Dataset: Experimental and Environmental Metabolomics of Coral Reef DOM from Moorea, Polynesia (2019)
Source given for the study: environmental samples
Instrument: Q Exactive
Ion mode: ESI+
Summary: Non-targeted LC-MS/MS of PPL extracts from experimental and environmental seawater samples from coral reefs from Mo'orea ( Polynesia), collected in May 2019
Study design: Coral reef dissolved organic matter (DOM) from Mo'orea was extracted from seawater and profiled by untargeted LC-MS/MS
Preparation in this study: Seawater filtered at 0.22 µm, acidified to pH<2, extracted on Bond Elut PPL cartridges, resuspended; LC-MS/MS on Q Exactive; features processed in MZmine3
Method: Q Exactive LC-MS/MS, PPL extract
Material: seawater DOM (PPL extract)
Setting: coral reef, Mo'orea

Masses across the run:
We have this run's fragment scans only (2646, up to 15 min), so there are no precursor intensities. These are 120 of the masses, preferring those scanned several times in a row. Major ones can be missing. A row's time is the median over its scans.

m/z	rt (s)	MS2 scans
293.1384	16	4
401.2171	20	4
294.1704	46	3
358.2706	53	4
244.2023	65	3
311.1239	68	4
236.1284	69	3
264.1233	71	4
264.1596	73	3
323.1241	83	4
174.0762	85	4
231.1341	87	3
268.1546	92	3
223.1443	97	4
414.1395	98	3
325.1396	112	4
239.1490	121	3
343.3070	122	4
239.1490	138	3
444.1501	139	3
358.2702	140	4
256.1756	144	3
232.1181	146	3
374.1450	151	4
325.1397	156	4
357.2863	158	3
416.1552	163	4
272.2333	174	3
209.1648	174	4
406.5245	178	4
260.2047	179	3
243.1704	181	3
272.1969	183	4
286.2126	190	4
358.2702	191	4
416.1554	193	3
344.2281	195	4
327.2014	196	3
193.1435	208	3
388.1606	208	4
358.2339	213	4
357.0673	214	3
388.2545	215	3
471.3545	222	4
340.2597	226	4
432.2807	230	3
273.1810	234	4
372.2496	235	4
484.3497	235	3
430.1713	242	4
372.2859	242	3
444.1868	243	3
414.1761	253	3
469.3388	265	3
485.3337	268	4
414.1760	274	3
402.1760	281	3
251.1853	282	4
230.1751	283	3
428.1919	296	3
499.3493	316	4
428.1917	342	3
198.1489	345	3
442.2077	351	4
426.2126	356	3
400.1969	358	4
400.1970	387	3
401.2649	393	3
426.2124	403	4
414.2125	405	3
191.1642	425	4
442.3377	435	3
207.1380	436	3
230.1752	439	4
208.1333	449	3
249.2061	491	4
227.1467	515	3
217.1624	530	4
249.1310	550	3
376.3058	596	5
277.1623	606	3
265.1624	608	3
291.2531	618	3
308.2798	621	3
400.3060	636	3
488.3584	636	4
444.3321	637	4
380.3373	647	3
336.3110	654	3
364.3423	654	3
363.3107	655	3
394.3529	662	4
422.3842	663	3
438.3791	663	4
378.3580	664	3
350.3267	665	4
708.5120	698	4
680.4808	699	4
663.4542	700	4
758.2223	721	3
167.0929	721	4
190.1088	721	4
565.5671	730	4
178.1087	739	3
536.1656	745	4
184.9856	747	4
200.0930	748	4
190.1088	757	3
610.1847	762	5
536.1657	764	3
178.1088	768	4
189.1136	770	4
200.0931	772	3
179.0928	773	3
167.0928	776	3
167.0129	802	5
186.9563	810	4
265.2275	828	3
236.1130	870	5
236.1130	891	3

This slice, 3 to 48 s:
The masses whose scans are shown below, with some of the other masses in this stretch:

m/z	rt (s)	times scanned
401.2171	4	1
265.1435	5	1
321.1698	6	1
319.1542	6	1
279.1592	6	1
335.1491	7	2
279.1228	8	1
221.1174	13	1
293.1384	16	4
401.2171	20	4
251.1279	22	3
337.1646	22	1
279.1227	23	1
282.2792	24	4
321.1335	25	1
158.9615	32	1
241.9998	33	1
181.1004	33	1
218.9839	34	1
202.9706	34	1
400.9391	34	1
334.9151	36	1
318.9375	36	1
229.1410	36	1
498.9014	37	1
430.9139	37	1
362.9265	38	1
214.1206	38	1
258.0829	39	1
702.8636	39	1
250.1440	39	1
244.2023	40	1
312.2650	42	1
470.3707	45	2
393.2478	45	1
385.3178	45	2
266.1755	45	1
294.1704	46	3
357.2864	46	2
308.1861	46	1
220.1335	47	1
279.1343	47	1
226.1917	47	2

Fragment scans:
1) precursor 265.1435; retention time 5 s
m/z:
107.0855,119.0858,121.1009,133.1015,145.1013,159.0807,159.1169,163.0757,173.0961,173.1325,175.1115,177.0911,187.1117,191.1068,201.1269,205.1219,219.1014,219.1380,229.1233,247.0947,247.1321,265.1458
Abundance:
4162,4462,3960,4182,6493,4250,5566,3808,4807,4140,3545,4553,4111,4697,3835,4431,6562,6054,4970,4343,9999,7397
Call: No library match. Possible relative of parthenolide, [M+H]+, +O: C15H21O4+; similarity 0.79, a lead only. Ranked ion formulas (unconfirmed): C15H21O4+, score 0.95. Precursor loses H2O to 247.1321, 2 H2O to 229.1233, CH2O2 to 219.1380, C2H6O to 219.1014. By mass alone: 159.1169 C12H15+, 145.1013 C11H13+, 133.1015 C10H13+, 119.0858 C9H11+, 107.0855 C8H11+.

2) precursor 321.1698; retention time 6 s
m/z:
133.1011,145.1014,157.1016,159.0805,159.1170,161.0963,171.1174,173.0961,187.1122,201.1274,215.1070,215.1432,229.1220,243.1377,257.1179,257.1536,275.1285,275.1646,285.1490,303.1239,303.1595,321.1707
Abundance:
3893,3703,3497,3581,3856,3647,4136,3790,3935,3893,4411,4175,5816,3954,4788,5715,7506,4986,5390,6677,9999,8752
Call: C18H25O5+; most likely C18H24O5 as [M+H]+. No structure assigned.

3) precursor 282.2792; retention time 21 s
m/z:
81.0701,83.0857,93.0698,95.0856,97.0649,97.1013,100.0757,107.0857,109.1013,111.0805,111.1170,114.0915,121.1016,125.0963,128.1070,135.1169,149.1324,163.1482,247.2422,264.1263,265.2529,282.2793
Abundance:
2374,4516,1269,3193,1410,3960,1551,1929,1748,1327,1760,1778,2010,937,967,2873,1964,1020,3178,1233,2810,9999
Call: Tentatively the lipid FA 18:1 amide (C18H35NO, [M+H]+).

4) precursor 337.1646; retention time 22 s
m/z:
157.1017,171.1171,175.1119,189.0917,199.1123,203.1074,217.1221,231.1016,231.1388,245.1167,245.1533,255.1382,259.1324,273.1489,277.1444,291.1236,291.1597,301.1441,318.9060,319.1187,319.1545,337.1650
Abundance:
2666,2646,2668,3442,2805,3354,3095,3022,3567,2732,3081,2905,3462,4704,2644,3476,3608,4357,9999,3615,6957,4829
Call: C18H25O6+; most likely C18H24O6 as [M+H]+. No structure assigned.

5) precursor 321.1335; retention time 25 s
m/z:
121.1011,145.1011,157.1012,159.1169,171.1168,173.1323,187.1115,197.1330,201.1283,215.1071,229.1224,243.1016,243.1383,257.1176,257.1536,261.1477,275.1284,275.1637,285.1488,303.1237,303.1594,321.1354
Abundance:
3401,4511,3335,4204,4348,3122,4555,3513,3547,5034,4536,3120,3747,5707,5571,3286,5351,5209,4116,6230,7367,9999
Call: C17H21O6+; most likely C17H20O6 as [M+H]+. No structure assigned.

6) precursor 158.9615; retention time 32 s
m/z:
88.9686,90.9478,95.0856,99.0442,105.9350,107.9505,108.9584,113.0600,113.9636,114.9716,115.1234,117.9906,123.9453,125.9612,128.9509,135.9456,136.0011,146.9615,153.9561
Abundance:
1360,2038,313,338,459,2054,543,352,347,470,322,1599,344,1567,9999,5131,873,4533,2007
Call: Reads as salt cluster ion.

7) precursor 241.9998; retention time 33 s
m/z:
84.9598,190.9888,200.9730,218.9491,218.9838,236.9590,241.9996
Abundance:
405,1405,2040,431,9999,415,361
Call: Reads as inorganic or metal-containing ion.

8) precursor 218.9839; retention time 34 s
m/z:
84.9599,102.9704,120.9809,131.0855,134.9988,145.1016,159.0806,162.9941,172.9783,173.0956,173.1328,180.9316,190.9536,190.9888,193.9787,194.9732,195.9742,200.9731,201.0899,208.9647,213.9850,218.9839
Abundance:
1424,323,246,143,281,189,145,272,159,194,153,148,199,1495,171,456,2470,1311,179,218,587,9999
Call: Reads as inorganic or metal-containing ion. This scan alone may not settle the call.

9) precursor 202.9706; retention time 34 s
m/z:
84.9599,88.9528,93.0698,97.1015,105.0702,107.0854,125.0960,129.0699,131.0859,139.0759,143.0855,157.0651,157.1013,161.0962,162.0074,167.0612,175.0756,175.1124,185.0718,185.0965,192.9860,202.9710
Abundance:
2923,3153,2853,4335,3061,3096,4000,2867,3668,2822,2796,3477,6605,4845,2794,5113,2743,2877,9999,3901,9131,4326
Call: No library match. Formula: undetermined.

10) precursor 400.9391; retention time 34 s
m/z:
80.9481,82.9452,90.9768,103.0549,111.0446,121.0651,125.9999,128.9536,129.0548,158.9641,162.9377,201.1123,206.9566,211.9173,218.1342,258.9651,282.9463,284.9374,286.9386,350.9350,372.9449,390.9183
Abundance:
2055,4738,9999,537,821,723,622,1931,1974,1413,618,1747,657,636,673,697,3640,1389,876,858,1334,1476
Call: Reads as inorganic or metal-containing ion.

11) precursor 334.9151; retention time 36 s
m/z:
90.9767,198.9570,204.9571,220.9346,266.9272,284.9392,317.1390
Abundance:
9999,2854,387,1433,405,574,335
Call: Reads as inorganic or metal-containing ion.

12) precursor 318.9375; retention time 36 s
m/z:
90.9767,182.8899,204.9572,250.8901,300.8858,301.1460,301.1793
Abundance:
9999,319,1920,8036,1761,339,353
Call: Reads as inorganic or metal-containing ion.

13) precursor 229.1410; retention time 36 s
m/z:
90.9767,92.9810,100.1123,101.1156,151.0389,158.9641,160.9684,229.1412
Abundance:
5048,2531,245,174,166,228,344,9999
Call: Reads as inorganic or metal-containing ion.

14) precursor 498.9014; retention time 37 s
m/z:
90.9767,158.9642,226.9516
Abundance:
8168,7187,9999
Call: Reads as salt cluster ion.

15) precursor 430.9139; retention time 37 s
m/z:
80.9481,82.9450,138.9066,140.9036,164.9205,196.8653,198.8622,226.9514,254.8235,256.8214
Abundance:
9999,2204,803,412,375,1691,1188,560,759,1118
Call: Reads as salt cluster ion.

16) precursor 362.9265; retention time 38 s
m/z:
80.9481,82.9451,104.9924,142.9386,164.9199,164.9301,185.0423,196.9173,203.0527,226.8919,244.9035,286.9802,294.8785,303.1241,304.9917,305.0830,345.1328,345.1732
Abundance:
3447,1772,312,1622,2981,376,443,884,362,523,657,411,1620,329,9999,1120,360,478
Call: Reads as salt cluster ion.

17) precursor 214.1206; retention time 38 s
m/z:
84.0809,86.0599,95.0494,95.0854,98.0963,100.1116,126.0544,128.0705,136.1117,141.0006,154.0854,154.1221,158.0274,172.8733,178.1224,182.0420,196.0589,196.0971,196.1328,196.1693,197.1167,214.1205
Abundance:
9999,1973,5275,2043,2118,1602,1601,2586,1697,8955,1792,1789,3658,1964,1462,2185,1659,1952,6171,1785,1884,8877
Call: Ion formula C12H17NNaO+; adduct and structure open. Another ion of the same compound would help confirm this.

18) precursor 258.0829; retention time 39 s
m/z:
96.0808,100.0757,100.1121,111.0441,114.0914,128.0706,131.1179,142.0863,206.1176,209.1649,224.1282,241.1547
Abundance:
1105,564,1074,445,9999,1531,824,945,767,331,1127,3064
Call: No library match. Formula: undetermined. By mass alone: 128.0706 C6H10NO2+, 96.0808 C6H10N+.

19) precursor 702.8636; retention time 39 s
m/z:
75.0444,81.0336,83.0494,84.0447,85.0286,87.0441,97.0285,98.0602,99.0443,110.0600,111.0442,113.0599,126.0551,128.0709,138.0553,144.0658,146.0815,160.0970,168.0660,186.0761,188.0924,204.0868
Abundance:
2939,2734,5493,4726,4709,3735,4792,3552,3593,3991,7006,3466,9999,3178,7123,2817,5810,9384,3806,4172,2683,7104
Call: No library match. Formula: undetermined. By mass alone: 160.0970 C7H14NO3+, 146.0815 C6H12NO3+, 138.0553 C7H8NO2+, 126.0551 C6H8NO2+, 111.0442 C6H7O2+.

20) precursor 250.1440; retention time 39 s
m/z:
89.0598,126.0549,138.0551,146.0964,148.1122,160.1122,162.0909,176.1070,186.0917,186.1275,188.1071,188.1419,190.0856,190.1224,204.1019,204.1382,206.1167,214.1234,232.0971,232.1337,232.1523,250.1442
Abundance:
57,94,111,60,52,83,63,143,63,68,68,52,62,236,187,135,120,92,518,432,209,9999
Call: Ion formula C14H20NO3+; adduct and structure open.

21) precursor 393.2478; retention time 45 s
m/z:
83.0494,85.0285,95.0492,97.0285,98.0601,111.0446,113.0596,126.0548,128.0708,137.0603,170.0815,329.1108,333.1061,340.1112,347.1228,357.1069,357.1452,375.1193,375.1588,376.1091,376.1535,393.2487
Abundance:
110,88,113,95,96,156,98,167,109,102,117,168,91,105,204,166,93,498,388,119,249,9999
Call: Ion formula C18H34N4NaO4+; adduct and structure open. Another ion of the same compound would help confirm this.

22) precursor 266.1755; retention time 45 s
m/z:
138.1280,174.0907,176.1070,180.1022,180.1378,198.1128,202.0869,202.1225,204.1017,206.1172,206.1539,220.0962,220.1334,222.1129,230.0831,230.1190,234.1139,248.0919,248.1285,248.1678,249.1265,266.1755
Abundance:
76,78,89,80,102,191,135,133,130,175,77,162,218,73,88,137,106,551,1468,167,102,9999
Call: Ion formula C15H24NO3+; adduct and structure open. This scan alone may not settle the call.

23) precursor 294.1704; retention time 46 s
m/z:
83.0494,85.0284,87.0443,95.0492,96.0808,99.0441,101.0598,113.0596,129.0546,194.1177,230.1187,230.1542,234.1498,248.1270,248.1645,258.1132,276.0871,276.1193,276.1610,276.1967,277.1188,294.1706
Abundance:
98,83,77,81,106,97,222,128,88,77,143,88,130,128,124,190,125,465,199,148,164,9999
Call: Tentative composition C16H24NO4+. This scan alone may not settle the call.

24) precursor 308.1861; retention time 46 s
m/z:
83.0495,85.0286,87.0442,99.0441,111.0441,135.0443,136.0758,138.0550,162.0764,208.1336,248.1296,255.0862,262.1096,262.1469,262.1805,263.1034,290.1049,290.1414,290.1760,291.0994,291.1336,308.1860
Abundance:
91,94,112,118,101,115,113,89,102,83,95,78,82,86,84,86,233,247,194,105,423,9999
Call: Ion formula C17H26NO4+; adduct and structure open. This scan alone may not settle the call.

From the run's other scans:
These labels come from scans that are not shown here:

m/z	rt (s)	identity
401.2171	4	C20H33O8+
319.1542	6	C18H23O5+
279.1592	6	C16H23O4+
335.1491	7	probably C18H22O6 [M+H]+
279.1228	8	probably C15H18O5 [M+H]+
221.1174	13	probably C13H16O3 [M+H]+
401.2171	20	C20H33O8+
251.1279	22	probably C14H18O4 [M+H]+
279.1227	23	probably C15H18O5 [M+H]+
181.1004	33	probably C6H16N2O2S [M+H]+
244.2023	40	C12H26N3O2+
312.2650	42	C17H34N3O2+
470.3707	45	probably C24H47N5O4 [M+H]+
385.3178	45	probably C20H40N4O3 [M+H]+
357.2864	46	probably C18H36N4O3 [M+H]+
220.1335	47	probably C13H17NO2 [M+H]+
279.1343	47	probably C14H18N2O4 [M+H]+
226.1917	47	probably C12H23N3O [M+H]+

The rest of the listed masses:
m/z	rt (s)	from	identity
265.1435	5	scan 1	not assigned
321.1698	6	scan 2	probably C18H24O5 [M+H]+
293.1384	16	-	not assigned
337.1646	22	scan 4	probably C18H24O6 [M+H]+
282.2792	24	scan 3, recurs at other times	tentatively FA 18:1 amide, C18H35NO [M+H]+, usually a lab contaminant (perhaps background, or a peak's tail)
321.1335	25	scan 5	probably C17H20O6 [M+H]+
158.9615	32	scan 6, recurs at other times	probably a salt cluster ion (perhaps background, or a peak's tail)
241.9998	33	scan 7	probably an inorganic or metal-containing ion
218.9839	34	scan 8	probably an inorganic or metal-containing ion
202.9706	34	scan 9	not assigned
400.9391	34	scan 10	probably an inorganic or metal-containing ion
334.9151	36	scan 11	probably an inorganic or metal-containing ion
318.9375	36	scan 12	probably an inorganic or metal-containing ion
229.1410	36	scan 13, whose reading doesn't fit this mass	not assigned
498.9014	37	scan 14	probably a salt cluster ion
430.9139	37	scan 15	probably a salt cluster ion
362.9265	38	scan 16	probably a salt cluster ion
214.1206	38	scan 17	probably C12H17NNaO+
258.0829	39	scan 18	not assigned
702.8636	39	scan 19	not assigned
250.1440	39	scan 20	C14H20NO3+
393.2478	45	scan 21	probably C18H34N4NaO4+
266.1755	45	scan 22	probably C15H24NO3+
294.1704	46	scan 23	tentatively C16H24NO4+
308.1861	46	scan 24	probably C17H26NO4+